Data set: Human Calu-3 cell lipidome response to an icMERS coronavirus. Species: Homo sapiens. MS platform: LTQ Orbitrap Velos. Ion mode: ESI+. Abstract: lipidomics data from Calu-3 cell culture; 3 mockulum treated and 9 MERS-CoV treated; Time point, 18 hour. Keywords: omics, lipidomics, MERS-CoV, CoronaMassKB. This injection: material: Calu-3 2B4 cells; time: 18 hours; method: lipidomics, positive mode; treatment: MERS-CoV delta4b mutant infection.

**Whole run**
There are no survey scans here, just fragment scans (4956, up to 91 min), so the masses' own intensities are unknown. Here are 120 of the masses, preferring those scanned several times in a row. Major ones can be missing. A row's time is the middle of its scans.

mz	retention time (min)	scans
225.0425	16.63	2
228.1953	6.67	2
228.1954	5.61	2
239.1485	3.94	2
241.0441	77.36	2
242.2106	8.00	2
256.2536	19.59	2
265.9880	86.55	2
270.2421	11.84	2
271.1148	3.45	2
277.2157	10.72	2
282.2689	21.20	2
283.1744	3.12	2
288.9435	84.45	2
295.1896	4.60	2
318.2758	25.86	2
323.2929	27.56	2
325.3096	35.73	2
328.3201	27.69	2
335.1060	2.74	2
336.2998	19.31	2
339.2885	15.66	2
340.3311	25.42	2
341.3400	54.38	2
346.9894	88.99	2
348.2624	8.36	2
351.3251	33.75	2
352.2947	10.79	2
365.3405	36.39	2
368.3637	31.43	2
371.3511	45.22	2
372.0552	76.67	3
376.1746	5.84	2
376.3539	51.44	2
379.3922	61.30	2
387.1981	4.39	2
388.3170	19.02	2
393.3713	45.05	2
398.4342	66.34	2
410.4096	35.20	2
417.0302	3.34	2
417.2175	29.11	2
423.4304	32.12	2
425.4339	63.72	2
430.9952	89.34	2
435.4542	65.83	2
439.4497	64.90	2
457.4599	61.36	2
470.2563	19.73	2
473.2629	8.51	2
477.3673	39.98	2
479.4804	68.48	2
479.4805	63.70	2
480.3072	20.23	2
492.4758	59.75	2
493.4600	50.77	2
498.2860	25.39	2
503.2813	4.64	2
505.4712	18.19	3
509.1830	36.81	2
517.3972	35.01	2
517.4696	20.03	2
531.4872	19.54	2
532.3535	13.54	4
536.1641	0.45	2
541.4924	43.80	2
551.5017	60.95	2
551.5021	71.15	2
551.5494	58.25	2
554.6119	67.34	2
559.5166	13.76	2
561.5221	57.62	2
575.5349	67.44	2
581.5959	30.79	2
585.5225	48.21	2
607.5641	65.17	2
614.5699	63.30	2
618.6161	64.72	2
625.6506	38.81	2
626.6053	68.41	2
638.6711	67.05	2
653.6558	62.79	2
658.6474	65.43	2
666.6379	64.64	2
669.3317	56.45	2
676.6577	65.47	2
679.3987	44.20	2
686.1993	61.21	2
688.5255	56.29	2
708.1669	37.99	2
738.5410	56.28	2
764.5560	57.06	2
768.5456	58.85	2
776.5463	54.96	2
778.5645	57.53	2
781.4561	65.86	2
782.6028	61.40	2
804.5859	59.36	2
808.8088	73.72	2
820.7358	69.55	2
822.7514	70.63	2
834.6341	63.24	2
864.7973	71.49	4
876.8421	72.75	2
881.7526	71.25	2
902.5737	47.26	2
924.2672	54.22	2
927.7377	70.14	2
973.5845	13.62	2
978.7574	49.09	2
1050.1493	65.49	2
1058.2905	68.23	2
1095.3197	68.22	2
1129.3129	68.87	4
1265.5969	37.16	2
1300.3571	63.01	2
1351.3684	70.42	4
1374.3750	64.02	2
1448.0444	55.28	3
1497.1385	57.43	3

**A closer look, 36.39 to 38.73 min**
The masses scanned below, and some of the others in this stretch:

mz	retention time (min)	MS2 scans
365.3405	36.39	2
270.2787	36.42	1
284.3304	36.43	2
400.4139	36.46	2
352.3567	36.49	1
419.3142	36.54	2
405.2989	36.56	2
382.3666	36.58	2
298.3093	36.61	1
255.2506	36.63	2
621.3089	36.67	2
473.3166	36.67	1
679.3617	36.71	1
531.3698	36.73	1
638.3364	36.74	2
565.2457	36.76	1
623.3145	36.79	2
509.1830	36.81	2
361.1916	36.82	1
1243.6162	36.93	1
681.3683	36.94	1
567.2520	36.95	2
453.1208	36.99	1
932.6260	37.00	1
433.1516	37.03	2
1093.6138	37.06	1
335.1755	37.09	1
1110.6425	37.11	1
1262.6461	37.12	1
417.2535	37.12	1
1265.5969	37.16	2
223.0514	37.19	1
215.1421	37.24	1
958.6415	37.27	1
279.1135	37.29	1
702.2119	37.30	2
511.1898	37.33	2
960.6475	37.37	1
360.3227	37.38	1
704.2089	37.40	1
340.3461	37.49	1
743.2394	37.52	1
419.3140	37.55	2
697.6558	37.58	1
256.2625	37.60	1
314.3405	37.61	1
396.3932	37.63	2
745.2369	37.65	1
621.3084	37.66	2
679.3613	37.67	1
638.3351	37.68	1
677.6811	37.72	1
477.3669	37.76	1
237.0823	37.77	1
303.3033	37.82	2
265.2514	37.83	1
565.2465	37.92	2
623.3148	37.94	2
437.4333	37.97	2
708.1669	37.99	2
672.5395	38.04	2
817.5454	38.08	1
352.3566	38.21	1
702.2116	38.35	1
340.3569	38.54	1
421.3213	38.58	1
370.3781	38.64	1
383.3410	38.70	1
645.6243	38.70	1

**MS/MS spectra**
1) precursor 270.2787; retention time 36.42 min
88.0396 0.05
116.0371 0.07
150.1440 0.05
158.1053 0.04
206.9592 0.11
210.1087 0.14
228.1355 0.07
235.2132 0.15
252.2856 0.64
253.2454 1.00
Ion formula probably C17H36NO+. A better scan would help confirm this. Much of the strong signal is not assigned to this ion.

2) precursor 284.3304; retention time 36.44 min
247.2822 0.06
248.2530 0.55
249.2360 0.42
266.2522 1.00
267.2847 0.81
Ion formula probably C19H42N+. Much of the strong signal is not assigned to this ion.

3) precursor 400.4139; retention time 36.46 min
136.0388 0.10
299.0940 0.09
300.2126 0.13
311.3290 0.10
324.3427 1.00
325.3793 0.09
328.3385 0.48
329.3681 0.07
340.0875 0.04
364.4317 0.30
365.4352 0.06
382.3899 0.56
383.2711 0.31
Ion formula probably C25H54NO2+. Much of the strong signal is not assigned to this ion.

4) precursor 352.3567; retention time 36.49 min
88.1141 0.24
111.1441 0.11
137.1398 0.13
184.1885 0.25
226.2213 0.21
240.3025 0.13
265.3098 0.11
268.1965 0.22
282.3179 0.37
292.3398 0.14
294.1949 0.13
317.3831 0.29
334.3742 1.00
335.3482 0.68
Not annotated.

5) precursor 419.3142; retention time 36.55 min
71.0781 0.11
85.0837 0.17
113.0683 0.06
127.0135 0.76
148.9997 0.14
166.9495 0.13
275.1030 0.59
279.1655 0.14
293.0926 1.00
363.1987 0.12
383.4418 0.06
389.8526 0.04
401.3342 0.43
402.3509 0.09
The ion is C26H43O4+. A better scan would help confirm this. Much of the strong signal is not assigned to this ion.

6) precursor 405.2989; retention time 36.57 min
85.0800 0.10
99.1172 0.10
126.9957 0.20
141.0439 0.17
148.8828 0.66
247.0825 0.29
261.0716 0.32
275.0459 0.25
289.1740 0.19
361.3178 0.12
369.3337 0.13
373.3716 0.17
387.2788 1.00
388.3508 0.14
Ion formula probably C25H41O4+. A better scan would help confirm this. Much of the strong signal is not assigned to this ion.

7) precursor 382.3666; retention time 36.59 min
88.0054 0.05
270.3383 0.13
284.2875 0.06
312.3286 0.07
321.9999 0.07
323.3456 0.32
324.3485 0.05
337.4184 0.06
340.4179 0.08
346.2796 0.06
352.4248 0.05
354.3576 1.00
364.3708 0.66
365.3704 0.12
The ion is C24H48NO2+. A better scan would help confirm this. Much of the strong signal is not assigned to this ion.

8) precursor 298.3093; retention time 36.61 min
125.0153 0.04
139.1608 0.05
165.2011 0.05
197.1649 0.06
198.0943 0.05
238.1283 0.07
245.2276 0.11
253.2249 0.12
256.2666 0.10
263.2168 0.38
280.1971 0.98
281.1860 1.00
Ion formula probably C19H40NO+. Much of the strong signal is not assigned to this ion.

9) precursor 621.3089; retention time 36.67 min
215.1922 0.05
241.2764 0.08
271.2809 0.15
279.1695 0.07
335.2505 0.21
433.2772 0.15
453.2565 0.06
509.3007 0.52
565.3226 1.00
Ion C33H51O7P2+, likely [M+H]+ of C33H50O7P2; structure open. A better scan would help confirm this. (p = 0.89).
Annotated peaks: 453.2565 C28H38O3P+ (loss of C5H13O4P) | 565.3226 C31H51O5P2+ (loss of C2O2)
Candidates for C33H50O7P2 [M+H]+, with the chance of each: CC(C)(C)c1ccc(OP2OCC3(CO2)COP(=O)(Oc2ccc(C(C)(C)C)cc2C(C)(C)C)OC3)c(C(C)(C)C)c1: 0.29 | CC(C)(C)c1ccc(OP2(=O)OCC3(CO2)COP(=O)(c2ccc(C(C)(C)C)cc2C(C)(C)C)OC3)c(C(C)(C)C)c1 (in silico): 0.03 | none of these: 0.68

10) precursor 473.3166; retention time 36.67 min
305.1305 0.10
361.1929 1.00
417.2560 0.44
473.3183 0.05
Ion C29H46O3P+, likely [M+H]+ of C29H45O3P; structure open. (p = 0.70). Likely class: Benzene and substituted derivatives.
Annotated peaks: 305.1305 C17H22O3P+ (loss of C12H24) | 361.1929 C21H30O3P+ (loss of C8H16) | 417.2560 C25H38O3P+ (loss of C4H8) | 473.3183 C29H46O3P+ precursor

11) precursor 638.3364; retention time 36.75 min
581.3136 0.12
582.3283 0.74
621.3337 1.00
Ion formula probably C33H54NO7P2+. This ion alone may not settle the call. (p = 0.56).
Annotated peaks: 581.3136 C31H51O6P2+ (loss of C2H3NO) | 621.3337 C33H53NO6P2+•

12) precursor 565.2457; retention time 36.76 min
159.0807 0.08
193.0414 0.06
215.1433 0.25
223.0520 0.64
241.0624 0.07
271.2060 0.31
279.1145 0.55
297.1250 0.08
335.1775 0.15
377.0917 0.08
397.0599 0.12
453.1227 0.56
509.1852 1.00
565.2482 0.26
Ion formula probably C29H43O7P2+. (p = 0.58).
Annotated peaks: 159.0807 C11H11O+ | 215.1433 C15H19O+ | 223.0520 C11H12O3P+ | 241.0624 C11H14O4P+ | 271.2060 C19H27O+ | 279.1145 C15H20O3P+ | 297.1250 C15H22O4P+ | 335.1775 C19H28O3P+ | 377.0917 C15H23O7P2+ (loss of C14H20) | 397.0599 C17H19O7P2+ (loss of C12H24) | 453.1227 C21H27O7P2+ (loss of C8H16) | 509.1852 C25H35O7P2+ (loss of C4H8) | 565.2482 C29H43O7P2+ precursor

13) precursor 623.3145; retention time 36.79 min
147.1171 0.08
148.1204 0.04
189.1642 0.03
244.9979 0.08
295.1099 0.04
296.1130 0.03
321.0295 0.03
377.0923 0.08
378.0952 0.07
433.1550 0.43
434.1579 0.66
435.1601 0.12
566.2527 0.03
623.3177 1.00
Ion formula probably C33H51O7P2+. What was isolated is the M+2 isotope of that ion.

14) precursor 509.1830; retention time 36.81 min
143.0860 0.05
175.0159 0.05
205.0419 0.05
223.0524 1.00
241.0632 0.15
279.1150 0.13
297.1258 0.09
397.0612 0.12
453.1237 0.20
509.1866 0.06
Reads as metal adduct ion. (p = 0.66)

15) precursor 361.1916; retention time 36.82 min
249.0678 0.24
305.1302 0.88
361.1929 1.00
Ion formula probably C21H30O3P+. (p = 0.63).
Annotated peaks: 249.0678 C13H14O3P+ (loss of C8H16) | 305.1302 C17H22O3P+ (loss of C4H8) | 361.1929 C21H30O3P+ precursor
Candidates for C21H29O3P [M+H]+, with the chance of each: CC(C)(C)c1ccc(OP(C)(=O)Oc2ccc(C(C)(C)C)cc2)cc1: 0.19 | CC(C)(C)c1ccccc1OP(C)(=O)Oc1ccccc1C(C)(C)C (in silico): 0.03 | none of these: 0.78

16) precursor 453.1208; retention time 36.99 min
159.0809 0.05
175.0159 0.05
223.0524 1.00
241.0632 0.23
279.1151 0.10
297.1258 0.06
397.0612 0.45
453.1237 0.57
Losses from the precursor: C4H8 to 397.0612. Candidate ion formulas, none certain: C21H27O7P2+ 0.24.

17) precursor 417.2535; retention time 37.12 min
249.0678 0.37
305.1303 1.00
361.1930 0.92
Ion C25H38O3P+, likely [M+H]+ of C25H37O3P; structure open. (p = 0.90).
Annotated peaks: 249.0678 C13H14O3P+ (loss of C12H24) | 305.1303 C17H22O3P+ (loss of C8H16) | 361.1930 C21H30O3P+ (loss of C4H8)
Candidates for C25H37O3P [M+H]+, with the chance of each: CC(C)(C)c1ccc(OP(C)(=O)Oc2ccc(C(C)(C)C)cc2C(C)(C)C)cc1 (in silico): 0.08 | Cc1ccc(OP(O)Oc2ccc(C(C)(C)C)cc2C(C)(C)C)c(C(C)(C)C)c1: 0.05 | Cc1cc(C(C)(C)C)ccc1OP(O)Oc1ccc(C(C)(C)C)cc1C(C)(C)C: 0.04 | none of these: 0.83

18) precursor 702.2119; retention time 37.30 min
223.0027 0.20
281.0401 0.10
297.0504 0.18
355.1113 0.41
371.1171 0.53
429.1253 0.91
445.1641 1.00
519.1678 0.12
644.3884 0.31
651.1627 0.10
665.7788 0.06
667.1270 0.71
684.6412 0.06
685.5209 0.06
Reads as siloxane background ion. A better scan would help confirm this. (p = 0.93)

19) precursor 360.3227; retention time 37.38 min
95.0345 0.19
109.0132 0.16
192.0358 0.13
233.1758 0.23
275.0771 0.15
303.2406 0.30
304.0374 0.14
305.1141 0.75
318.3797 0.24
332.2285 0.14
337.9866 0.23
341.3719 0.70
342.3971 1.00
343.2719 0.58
The ion is C22H43NNaO+. This ion alone may not settle the call.

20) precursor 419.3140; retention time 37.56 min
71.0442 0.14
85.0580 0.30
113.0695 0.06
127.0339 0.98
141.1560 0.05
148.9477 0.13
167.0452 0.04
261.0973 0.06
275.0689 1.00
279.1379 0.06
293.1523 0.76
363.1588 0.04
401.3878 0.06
The ion is C26H43O4+. A better scan would help confirm this. Much of the strong signal is not assigned to this ion.

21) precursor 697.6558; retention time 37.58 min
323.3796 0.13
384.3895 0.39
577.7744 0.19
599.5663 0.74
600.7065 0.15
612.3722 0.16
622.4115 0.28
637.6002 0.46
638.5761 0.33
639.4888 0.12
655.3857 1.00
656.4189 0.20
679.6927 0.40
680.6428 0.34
Ion formula probably C44H86N2NaO2+. This ion alone may not settle the call. Much of the strong signal is not assigned to this ion.

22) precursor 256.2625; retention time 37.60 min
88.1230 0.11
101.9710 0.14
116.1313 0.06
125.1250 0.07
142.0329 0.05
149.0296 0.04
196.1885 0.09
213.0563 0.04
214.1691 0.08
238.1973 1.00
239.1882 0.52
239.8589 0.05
Ion formula probably C16H34NO+. Much of the strong signal is not assigned to this ion.

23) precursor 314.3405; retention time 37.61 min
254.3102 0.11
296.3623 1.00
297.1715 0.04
Ion formula probably C20H44NO+. Much of the strong signal is not assigned to this ion.

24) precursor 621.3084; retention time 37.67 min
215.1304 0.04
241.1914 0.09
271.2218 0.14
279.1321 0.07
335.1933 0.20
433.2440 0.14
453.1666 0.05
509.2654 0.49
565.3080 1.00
The ion is C33H51O7P2+. A better scan would help confirm this. Much of the strong signal is not assigned to this ion.

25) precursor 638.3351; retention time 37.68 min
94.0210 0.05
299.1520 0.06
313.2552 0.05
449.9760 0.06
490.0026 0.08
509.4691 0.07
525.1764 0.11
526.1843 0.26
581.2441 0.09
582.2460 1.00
Ion formula probably C33H54NO7P2+. This ion alone may not settle the call. Much of the strong signal is not assigned to this ion.

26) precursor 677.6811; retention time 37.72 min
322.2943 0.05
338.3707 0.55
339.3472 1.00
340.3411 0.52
Ion formula probably C44H87N2O2+. What was isolated is the M+2 isotope of that ion.

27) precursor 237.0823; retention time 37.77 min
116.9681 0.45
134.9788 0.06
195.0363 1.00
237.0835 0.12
Reads as inorganic or metal-containing ion. (p = 0.93)

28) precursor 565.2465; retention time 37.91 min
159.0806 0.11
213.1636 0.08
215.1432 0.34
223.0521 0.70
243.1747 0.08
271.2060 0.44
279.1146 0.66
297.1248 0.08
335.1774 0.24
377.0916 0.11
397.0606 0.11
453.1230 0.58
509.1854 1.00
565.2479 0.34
Ion formula probably C29H43O7P2+. (p = 0.58).
Annotated peaks: 159.0806 C11H11O+ | 213.1636 C16H21+ | 215.1432 C15H19O+ | 223.0521 C11H12O3P+ | 243.1747 C17H23O+ | 271.2060 C19H27O+ | 279.1146 C15H20O3P+ | 297.1248 C15H22O4P+ | 335.1774 C19H28O3P+ | 377.0916 C15H23O7P2+ (loss of C14H20) | 397.0606 C17H19O7P2+ (loss of C12H24) | 453.1230 C21H27O7P2+ (loss of C8H16) | 509.1854 C25H35O7P2+ (loss of C4H8) | 565.2479 C29H43O7P2+ precursor

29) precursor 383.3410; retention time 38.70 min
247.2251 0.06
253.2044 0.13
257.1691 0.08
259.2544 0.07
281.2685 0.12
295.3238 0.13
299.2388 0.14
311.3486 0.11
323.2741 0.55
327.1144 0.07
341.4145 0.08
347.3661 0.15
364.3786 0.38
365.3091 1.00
Ion formula probably C26H43N2+. (p = 0.55).
Annotated peaks: 323.2741 C24H35+ (loss of C2H8N2) | 365.3091 C26H39N+•

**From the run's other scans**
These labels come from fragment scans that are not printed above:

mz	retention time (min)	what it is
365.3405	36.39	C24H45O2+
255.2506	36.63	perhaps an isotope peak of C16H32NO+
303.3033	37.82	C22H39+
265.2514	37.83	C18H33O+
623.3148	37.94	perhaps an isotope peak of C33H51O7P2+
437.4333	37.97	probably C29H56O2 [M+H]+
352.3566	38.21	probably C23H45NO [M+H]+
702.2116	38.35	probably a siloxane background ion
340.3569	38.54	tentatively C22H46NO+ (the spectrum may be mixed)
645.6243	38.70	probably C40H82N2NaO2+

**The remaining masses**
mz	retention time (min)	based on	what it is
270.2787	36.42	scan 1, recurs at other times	tentatively C17H36NO+ (the spectrum may be mixed) (perhaps background, or a peak's tail)
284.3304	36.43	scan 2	tentatively C19H42N+ (the spectrum may be mixed)
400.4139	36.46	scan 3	tentatively C25H54NO2+ (the spectrum may be mixed)
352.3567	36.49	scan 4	unlabelled
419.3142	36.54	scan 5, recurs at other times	probably C26H43O4+ (the spectrum may be mixed) (perhaps background, or a peak's tail)
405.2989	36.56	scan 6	tentatively C25H41O4+ (the spectrum may be mixed)
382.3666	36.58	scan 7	probably C24H48NO2+ (the spectrum may be mixed)
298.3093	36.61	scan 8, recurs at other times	tentatively C19H40NO+ (the spectrum may be mixed) (perhaps background, or a peak's tail)
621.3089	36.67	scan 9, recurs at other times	probably C33H50O7P2 [M+H]+ (perhaps background, or a peak's tail)
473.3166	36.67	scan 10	probably C29H45O3P [M+H]+
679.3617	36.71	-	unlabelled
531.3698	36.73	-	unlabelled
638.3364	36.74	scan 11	tentatively C33H54NO7P2+
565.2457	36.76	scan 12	tentatively C29H43O7P2+
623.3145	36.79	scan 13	perhaps an isotope peak of C33H51O7P2+
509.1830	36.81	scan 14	probably a metal adduct ion
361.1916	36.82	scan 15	tentatively C21H30O3P+
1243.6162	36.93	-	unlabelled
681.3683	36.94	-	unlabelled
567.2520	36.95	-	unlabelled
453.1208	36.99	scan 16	unlabelled
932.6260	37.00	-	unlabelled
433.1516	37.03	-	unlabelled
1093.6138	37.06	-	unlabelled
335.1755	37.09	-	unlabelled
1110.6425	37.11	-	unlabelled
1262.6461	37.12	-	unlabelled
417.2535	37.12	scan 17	probably C25H37O3P [M+H]+
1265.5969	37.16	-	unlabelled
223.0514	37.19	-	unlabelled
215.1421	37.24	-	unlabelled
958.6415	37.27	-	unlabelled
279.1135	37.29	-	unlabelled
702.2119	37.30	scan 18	probably a siloxane background ion
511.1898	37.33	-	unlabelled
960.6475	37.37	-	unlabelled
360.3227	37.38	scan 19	probably C22H43NNaO+
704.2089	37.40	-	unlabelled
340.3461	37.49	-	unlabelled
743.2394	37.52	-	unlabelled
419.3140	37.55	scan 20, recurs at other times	probably C26H43O4+ (the spectrum may be mixed) (perhaps background, or a peak's tail)
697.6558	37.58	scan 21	tentatively C44H86N2NaO2+ (the spectrum may be mixed)
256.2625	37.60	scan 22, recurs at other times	tentatively C16H34NO+ (the spectrum may be mixed) (perhaps background, or a peak's tail)
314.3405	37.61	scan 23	tentatively C20H44NO+ (the spectrum may be mixed)
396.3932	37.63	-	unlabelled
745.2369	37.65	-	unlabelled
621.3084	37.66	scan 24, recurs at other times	probably C33H51O7P2+ (the spectrum may be mixed) (perhaps background, or a peak's tail)
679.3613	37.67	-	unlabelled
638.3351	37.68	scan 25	tentatively C33H54NO7P2+ (the spectrum may be mixed)
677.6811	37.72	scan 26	perhaps an isotope peak of C44H87N2O2+
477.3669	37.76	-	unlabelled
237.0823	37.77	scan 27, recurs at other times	probably an inorganic or metal-containing ion (perhaps background, or a peak's tail)
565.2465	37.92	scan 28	tentatively C29H43O7P2+
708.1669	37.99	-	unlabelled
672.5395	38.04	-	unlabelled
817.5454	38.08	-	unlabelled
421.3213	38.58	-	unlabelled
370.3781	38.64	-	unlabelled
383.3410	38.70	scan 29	tentatively C26H43N2+